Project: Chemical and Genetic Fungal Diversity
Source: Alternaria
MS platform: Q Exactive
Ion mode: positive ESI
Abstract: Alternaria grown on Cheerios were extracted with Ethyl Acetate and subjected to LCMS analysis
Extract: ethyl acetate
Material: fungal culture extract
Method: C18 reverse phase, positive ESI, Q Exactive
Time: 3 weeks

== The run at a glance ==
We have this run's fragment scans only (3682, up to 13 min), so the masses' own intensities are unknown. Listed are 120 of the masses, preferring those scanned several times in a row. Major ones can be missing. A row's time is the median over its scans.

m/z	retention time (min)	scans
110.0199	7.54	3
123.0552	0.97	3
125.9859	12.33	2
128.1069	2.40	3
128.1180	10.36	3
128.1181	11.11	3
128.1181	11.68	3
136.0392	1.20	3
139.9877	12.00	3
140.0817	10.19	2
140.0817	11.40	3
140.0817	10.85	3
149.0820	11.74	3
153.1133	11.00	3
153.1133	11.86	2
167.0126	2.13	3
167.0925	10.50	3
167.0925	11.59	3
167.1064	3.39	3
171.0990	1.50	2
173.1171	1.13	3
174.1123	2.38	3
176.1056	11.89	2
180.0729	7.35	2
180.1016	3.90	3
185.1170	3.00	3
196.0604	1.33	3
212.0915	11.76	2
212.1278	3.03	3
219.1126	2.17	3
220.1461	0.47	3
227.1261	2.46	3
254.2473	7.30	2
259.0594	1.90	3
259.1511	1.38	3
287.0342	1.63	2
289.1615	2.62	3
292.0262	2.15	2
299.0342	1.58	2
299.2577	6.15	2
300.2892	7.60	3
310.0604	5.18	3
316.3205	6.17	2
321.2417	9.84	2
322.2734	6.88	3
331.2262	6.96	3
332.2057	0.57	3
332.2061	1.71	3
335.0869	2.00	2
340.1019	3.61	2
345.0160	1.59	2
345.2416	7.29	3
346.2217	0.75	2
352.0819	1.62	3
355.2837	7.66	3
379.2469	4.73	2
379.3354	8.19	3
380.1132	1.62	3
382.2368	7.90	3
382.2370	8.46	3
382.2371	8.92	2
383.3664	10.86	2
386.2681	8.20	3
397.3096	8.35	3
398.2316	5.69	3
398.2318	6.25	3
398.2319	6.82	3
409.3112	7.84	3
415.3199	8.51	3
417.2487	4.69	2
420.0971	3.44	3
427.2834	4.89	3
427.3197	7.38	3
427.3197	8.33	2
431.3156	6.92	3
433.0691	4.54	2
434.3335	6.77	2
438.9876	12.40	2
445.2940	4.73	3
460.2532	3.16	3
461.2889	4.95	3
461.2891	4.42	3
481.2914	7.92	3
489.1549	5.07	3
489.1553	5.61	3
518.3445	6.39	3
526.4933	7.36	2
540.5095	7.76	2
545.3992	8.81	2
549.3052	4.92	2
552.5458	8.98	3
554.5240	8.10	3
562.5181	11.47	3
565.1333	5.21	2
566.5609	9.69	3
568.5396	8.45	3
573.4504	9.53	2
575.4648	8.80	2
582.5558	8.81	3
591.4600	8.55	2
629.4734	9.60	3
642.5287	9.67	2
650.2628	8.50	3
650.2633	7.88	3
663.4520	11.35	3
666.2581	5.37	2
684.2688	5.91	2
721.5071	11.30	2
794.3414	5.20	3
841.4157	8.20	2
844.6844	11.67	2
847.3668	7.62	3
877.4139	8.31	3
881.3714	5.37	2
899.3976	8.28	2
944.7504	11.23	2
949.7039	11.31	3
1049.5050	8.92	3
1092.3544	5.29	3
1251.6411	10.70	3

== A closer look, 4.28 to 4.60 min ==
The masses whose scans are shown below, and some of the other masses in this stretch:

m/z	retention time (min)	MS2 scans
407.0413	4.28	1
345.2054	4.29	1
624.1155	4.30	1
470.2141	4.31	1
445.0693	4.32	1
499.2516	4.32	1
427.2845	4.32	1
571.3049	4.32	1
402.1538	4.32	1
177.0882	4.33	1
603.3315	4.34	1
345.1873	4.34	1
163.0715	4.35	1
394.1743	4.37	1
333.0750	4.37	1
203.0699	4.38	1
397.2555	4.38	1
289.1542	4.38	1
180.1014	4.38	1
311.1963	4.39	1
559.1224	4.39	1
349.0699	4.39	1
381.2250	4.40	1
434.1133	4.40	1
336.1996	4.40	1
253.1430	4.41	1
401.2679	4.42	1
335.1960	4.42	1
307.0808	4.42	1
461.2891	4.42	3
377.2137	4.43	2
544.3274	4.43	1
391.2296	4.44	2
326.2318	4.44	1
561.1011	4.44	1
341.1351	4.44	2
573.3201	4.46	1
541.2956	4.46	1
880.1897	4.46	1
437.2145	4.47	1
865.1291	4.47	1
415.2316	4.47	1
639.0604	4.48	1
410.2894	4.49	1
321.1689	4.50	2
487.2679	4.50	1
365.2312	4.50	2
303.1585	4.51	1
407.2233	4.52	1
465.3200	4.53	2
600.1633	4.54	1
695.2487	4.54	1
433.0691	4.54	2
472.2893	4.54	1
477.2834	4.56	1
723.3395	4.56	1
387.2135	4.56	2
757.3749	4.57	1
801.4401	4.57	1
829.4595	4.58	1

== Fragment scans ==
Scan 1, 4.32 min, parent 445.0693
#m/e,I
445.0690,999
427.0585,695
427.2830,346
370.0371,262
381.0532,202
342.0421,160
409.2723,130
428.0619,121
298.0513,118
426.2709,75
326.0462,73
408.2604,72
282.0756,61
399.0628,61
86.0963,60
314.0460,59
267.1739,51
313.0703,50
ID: Ion formula probably C20H17N2O8S+. Estimated probability 0.81.
Peaks:
- 282.0756 = C16H12NO4+
- 313.0703 = C17H13O6+
- 342.0421 = C17H12NO5S+
- 370.0371 = C18H12NO6S+ (C2H5NO2 lost)
- 381.0532 = C19H13N2O5S+ (CH2O2 + H2O lost)
- 399.0628 = C19H15N2O6S+ (CH2O2 lost)
- 427.0585 = C20H15N2O7S+ (H2O lost)
- 445.0690 = C20H17N2O8S+ precursor

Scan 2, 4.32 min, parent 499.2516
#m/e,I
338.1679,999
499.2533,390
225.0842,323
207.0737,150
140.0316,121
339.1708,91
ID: Ion formula probably C24H36N4NaO6+. Estimated probability 0.54.
Peaks:
- 140.0316 = C4H7NNaO3+
- 207.0737 = C8H12N2NaO3+
- 225.0842 = C8H14N2NaO4+
- 338.1679 = C14H25N3NaO5+
- 499.2533 = C24H36N4NaO6+ precursor

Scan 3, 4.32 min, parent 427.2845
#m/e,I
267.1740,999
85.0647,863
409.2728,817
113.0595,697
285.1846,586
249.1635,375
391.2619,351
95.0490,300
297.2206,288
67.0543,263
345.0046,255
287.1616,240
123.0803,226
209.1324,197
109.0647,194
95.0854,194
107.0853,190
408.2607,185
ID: Candidate ion formulas, none certain: C27H39O4+ 0.83. If C27H39O4+: assigned ions: 409.2728 C27H37O3+, 391.2619 C27H35O2+, 297.2206 C21H29O+, 285.1846 C19H25O2+, 267.1740 C19H23O+, 249.1635 C19H21+, 209.1324 C16H17+, 123.0803 C8H11O+, 113.0595 C6H9O2+, 109.0647 C7H9O+, 107.0853 C8H11+, 95.0854 C7H11+, 95.0490 C6H7O+, 85.0647 C5H9O+, 67.0543 C5H7+.

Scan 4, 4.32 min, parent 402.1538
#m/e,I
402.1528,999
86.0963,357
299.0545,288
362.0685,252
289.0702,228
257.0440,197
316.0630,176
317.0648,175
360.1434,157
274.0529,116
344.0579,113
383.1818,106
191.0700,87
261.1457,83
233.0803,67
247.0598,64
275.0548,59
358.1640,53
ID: Ion formula probably C21H24NO7+. Estimated probability 0.59.
Peaks:
- 86.0963 = C5H12N+
- 191.0700 = C11H11O3+
- 233.0803 = C13H13O4+
- 247.0598 = C13H11O5+
- 257.0440 = C14H9O5+
- 275.0548 = C14H11O6+
- 289.0702 = C15H13O6+
- 299.0545 = C16H11O6+
- 317.0648 = C16H13O7+ (C5H11N lost)
- 358.1640 = C20H24NO5+ (CO2 lost)
- 360.1434 = C19H22NO6+ (C2H2O lost)
- 402.1528 = C21H24NO7+ precursor

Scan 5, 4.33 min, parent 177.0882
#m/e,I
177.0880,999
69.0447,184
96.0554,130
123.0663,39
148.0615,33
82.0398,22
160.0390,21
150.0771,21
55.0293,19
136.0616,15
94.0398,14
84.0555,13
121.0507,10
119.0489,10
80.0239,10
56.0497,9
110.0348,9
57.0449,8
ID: Ion C7H9N6+, likely [M+H]+ of C7H8N6; structure open. Estimated probability 0.75.
Peaks:
- 55.0293 = C2H3N2+
- 56.0497 = C3H6N+
- 57.0449 = C2H5N2+
- 69.0447 = C3H5N2+
- 80.0239 = C3H2N3+ (C4H7N3 lost)
- 82.0398 = C3H4N3+ (C4H5N3 lost)
- 84.0555 = C3H6N3+ (C4H3N3 lost)
- 94.0398 = C4H4N3+ (C3H5N3 lost)
- 96.0554 = C4H6N3+ (C3H3N3 lost)
- 121.0507 = C5H5N4+ (C2H4N2 lost)
- 123.0663 = C5H7N4+ (C2H2N2 lost)
- 136.0616 = C5H6N5+ (C2H3N lost)
- 148.0615 = C6H6N5+ (CH3N lost)
- 150.0771 = C6H8N5+ (HCN lost)
- 177.0880 = C7H9N6+ precursor

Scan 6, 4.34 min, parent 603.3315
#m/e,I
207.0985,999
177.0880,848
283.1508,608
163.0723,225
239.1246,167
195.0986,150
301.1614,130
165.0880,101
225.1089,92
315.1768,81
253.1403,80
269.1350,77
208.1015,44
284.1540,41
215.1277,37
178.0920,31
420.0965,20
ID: Not annotated.

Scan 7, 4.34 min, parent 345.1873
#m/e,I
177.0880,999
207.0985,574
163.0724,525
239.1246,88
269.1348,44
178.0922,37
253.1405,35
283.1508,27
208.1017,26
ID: Ion formula probably C13H25N6O5+. This ion alone may not settle the call. Estimated probability 0.80.
Peaks:
- 163.0724 = C6H7N6+
- 177.0880 = C7H9N6+
- 239.1246 = C9H15N6O2+
- 269.1348 = C10H17N6O3+ (C3H8O2 lost)

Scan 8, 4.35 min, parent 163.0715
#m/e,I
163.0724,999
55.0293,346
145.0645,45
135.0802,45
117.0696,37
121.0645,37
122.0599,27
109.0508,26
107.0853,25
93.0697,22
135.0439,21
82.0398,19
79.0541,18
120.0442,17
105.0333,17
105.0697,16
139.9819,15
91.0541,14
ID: Small ions: 109.0508 C4H5N4+, 107.0853 C8H11+, 93.0697 C7H9+, 82.0398 C3H4N3+, 79.0541 C6H7+, 55.0293 C2H3N2+. Candidate ion formulas, none certain: C5H11N2O4+ 0.27.

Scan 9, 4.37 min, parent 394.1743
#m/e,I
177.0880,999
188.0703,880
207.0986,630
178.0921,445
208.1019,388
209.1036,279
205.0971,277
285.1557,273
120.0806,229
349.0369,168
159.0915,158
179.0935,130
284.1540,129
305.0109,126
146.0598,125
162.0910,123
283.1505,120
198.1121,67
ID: Small ions: 159.0915 C10H11N2+, 120.0806 C8H10N+. Often a marker: 159.0915 (tryptophan immonium), 120.0806 (phenylalanine immonium); isomers are possible.

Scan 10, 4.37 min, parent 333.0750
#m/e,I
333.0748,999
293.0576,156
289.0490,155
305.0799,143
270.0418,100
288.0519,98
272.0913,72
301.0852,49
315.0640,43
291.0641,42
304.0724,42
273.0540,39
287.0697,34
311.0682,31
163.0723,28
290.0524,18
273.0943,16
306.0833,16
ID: Composition C20H13O5+; not identified further.

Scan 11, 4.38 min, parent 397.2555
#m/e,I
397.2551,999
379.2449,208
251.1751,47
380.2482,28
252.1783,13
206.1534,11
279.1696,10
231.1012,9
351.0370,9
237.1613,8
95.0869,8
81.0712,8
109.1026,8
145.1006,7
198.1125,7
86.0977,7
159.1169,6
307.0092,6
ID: Ion C20H38NaO6+, likely [M+Na]+ of C20H38O6; structure open. A better scan would help confirm this. Estimated probability 0.86.
Peaks:
- 379.2449 = C20H36NaO5+ (H2O lost)
- 397.2551 = C20H38NaO6+ precursor

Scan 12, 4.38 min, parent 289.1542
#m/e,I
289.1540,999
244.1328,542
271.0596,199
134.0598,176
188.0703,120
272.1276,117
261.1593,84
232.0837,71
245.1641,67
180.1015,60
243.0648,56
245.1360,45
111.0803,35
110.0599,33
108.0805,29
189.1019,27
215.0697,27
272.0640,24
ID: Ion C16H21N2O3+, likely [M+H]+ of C16H20N2O3; structure open. Estimated probability 0.86.
Peaks:
- 108.0805 = C7H10N+
- 110.0599 = C6H8NO+
- 111.0803 = C7H11O+
- 134.0598 = C8H8NO+
- 180.1015 = C10H14NO2+
- 188.0703 = C11H10NO2+
- 189.1019 = C11H13N2O+
- 215.0697 = C13H11O3+ (C3H10N2 lost)
- 232.0837 = C12H12N2O3+•
- 244.1328 = C15H18NO2+ (CH3NO lost)
- 245.1641 = C15H21N2O+ (CO2 lost)
- 261.1593 = C15H21N2O2+ (CO lost)
- 272.1276 = C16H18NO3+ (NH3 lost)
- 289.1540 = C16H21N2O3+ precursor

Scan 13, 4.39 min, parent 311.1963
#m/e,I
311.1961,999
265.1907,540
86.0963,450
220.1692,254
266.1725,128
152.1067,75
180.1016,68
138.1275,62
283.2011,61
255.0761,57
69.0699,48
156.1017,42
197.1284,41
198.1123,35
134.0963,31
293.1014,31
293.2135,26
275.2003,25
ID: Ion formula probably C16H27N2O4+. A better scan would help confirm this. Estimated probability 0.84.
Peaks:
- 69.0699 = C5H9+
- 86.0963 = C5H12N+
- 134.0963 = C9H12N+
- 138.1275 = C9H16N+
- 152.1067 = C9H14NO+
- 156.1017 = C8H14NO2+
- 180.1016 = C10H14NO2+
- 197.1284 = C10H17N2O2+
- 198.1123 = C10H16NO3+
- 220.1692 = C14H22NO+ (C2H5NO3 lost)
- 265.1907 = C15H25N2O2+ (CH2O2 lost)
- 283.2011 = C15H27N2O3+ (CO lost)
- 311.1961 = C16H27N2O4+ precursor

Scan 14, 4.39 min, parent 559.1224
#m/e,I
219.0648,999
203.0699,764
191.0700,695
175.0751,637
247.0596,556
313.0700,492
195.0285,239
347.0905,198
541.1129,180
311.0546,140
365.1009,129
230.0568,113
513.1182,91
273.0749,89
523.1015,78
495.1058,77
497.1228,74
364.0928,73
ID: Ion C30H23O11+, likely [M+H]+ of C30H22O11; structure open. Estimated probability 0.89.
Peaks:
- 175.0751 = C11H11O2+
- 191.0700 = C11H11O3+
- 195.0285 = C9H7O5+
- 203.0699 = C12H11O3+
- 219.0648 = C12H11O4+
- 230.0568 = C13H10O4+•
- 247.0596 = C13H11O5+
- 273.0749 = C15H13O5+
- 311.0546 = C17H11O6+
- 313.0700 = C17H13O6+
- 347.0905 = C21H15O5+
- 365.1009 = C21H17O6+
- 495.1058 = C29H19O8+ (CH2O2 + H2O lost)
- 497.1228 = C29H21O8+ (CH2O3 lost)
- 513.1182 = C29H21O9+ (CH2O2 lost)
- 523.1015 = C30H19O9+ (2 H2O lost)
- 541.1129 = C30H21O10+ (H2O lost)

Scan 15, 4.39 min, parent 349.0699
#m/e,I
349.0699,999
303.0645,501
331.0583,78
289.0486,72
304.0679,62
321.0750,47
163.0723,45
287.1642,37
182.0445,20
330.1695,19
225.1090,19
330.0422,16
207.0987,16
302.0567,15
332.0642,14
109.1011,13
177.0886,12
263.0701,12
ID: Ion C20H13O6+, likely [M+H]+ of C20H12O6; structure open. Estimated probability 0.84.
Chance of each structure for C20H12O6 [M+H]+:
- 0.18 O=c1ccc2c3c4c(c(O)cc3c3ccc(O)c1c3-2)C(O)C1OC1C=4O
- 0.04 Daldinone B, O=C1C(O)c2c(O)cc3c(c2C2OC12)-c1ccc(O)c2c(O)ccc-3c12
- 0.04 Altertoxin III, O=C1c2c(O)ccc3c2C(c2ccc(O)c4c2C3C2OC2C4=O)C2OC12
- 0.04 O=C1c2c(O)ccc3c2C(C2OC12)C1c2c-3ccc(O)c2C(=O)C2OC21 (in silico)
- 0.70 something else
Peaks:
- 303.0645 = C19H11O4+ (CH2O2 lost)
- 321.0750 = C19H13O5+ (CO lost)
- 349.0699 = C20H13O6+ precursor

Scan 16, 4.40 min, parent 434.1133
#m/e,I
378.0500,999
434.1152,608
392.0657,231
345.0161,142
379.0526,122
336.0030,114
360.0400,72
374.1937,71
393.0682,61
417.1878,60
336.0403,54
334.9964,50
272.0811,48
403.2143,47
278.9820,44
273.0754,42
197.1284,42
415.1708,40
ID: Losses from the precursor: C3H6 to 392.0657, C4H8 to 378.0500.

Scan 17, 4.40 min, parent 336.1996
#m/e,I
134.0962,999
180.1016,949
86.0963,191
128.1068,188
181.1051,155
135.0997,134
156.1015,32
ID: Ion C18H27N2O4+, likely [M+H]+ of C18H26N2O4; structure open. Estimated probability 0.93. Likely class: Carboxylic acids and derivatives. The selected precursor is its M+1 isotope peak.

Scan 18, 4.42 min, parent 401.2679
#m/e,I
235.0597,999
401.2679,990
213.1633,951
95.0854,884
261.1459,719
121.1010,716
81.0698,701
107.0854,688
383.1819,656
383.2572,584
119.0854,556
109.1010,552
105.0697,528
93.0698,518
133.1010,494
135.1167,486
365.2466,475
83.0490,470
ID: Losses from the precursor: H2O to 383.2572, 2 H2O to 365.2466. Small ions: 135.1167 C10H15+, 133.1010 C10H13+, 119.0854 C9H11+, 109.1010 C8H13+, 107.0854 C8H11+, 105.0697 C8H9+, 95.0854 C7H11+, 93.0698 C7H9+, 83.0490 C5H7O+, 81.0698 C6H9+.

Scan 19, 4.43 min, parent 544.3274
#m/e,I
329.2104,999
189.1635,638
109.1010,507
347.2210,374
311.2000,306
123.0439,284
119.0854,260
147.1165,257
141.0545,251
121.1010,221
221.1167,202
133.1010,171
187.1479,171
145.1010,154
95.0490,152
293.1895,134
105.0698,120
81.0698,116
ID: Ion formula probably C31H46NO7+. This ion alone may not settle the call. Estimated probability 0.68.
Peaks:
- 81.0698 = C6H9+
- 95.0490 = C6H7O+
- 105.0698 = C8H9+
- 109.1010 = C8H13+
- 119.0854 = C9H11+
- 123.0439 = C7H7O2+
- 133.1010 = C10H13+
- 141.0545 = C7H9O3+
- 145.1010 = C11H13+
- 147.1165 = C11H15+
- 187.1479 = C14H19+
- 189.1635 = C14H21+
- 221.1167 = C13H17O3+
- 293.1895 = C21H25O+
- 311.2000 = C21H27O2+
- 329.2104 = C21H29O3+
- 347.2210 = C21H31O4+

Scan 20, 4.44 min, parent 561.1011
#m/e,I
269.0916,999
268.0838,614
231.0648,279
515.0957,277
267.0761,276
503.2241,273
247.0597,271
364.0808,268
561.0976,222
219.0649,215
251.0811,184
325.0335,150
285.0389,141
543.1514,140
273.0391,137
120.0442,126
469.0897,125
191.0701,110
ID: Composition C29H21O12+; not identified further. A better scan would help confirm this.

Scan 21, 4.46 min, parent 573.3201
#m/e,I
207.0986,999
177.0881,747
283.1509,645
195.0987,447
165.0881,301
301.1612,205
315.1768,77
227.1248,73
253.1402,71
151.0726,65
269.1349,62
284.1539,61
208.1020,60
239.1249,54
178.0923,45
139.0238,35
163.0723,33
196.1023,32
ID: Ion formula probably C36H45O6+. This ion alone may not settle the call. Some main peaks are unassigned, so the spectrum may be mixed.

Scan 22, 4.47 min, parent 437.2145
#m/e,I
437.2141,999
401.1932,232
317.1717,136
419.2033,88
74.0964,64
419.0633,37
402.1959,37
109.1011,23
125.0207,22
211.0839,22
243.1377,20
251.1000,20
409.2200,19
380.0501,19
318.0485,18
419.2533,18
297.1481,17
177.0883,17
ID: Ion formula probably C21H34NaO8+. Estimated probability 0.56.
Peaks:
- 109.1011 = C8H13+
- 125.0207 = C4H6NaO3+
- 177.0883 = C9H14NaO2+
- 297.1481 = C19H21O3+
- 317.1717 = C17H26NaO4+
- 409.2200 = C20H34NaO7+ (CO lost)
- 419.2033 = C21H32NaO7+ (H2O lost)
- 437.2141 = C21H34NaO8+ precursor

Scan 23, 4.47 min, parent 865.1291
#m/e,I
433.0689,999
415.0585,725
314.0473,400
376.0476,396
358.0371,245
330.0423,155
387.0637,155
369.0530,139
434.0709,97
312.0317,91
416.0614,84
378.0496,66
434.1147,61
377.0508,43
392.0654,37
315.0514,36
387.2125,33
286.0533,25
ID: Ion formula probably C38H33N4O16S2+. Estimated probability 0.83. Likely class: Carboxylic acids and derivatives.

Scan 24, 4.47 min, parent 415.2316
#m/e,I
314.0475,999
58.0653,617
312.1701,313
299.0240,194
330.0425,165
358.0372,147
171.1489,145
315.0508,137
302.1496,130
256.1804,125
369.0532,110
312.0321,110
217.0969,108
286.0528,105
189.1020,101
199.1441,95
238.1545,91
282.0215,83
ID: Ion formula probably C22H31N4O4+. A better scan would help confirm this.

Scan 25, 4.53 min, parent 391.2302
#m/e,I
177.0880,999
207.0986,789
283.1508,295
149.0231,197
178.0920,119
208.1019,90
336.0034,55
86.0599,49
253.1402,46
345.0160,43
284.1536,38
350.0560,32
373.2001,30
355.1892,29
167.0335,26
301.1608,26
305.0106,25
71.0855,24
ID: Likely Hexa(methoxymethyl)melamine, COCN(COC)c1nc(N(COC)COC)nc(N(COC)COC)n1 (C15H30N6O6, [M+H]+). Estimated probability 0.90. Likely class: Organonitrogen compounds.
Chance of each structure for C15H30N6O6 [M+H]+:
- 0.90 Hexa(methoxymethyl)melamine, COCN(COC)c1nc(N(COC)COC)nc(N(COC)COC)n1
- 0.10 something else
Peaks:
- 86.0599 = C4H8NO+
- 149.0231 = C8H5O3+
- 177.0880 = C7H9N6+
- 207.0986 = C8H11N6O+

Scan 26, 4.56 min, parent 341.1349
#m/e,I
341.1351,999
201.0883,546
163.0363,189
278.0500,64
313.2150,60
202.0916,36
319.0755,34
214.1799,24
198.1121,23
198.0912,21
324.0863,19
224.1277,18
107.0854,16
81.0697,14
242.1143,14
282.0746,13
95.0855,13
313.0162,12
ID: Unassigned.

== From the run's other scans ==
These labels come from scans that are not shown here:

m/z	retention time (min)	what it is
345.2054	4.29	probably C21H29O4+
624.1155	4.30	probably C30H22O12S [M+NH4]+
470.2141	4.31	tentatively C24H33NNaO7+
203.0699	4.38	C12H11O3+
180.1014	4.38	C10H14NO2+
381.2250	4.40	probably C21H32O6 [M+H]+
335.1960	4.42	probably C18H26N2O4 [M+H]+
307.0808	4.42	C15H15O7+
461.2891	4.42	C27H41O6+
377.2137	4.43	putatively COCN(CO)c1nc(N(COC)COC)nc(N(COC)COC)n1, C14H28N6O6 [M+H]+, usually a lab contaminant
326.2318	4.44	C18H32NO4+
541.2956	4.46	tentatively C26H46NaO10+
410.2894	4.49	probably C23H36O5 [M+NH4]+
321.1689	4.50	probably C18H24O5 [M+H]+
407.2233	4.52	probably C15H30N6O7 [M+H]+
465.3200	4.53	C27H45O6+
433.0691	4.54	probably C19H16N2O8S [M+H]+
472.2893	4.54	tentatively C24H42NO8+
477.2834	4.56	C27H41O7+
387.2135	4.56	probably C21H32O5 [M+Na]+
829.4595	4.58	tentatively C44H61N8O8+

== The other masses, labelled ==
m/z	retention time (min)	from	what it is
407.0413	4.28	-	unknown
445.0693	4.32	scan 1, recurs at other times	tentatively C20H17N2O8S+ (perhaps background, or a peak's tail)
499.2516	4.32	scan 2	tentatively C24H36N4NaO6+
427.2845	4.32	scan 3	unknown
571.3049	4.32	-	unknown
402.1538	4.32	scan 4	tentatively C21H24NO7+
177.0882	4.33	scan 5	probably C7H8N6 [M+H]+
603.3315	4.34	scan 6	unknown
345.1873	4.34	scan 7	tentatively C13H25N6O5+
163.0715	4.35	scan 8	unknown
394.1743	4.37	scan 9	unknown
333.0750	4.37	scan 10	probably C20H13O5+
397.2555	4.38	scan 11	probably C20H38O6 [M+Na]+
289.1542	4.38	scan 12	probably C16H20N2O3 [M+H]+
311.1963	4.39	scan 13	tentatively C16H27N2O4+
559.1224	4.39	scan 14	probably C30H22O11 [M+H]+
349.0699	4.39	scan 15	probably C20H12O6 [M+H]+
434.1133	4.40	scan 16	unknown
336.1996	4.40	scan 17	perhaps an isotope peak of C18H27N2O4+
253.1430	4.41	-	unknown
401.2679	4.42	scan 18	unknown
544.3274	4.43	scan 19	tentatively C31H46NO7+
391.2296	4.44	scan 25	likely Hexa(methoxymethyl)melamine, C15H30N6O6 [M+H]+, usually a lab contaminant
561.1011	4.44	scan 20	probably C29H21O12+
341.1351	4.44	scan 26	unknown
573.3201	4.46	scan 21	tentatively C36H45O6+ (the spectrum may be mixed)
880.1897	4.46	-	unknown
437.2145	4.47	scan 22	tentatively C21H34NaO8+
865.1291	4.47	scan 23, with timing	probably [2M+H]+ of the molecule that gives 433.0691 (C19H16N2O8S)
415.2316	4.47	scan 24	tentatively C22H31N4O4+
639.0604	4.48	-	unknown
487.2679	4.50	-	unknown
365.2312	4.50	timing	probably [M+H]+ of the molecule that gives 387.2135 (C21H32O5)
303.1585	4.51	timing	probably [M+H-H2O]+ of the molecule that gives 321.1689 (C18H24O5)
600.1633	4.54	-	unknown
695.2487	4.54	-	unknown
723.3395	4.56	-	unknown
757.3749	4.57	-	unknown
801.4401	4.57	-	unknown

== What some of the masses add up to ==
- At 4.50 min, 2 masses probably come from one molecule, C18H24O5: 321.1689 [M+H]+ and 303.1585 [M+H-H2O]+.
- At 4.54 min, 2 masses probably come from one molecule, C19H16N2O8S: 433.0691 [M+H]+ and 865.1291 [2M+H]+.
- At 4.56 min, 2 masses probably come from one molecule, C21H32O5: 387.2135 [M+Na]+ and 365.2312 [M+H]+.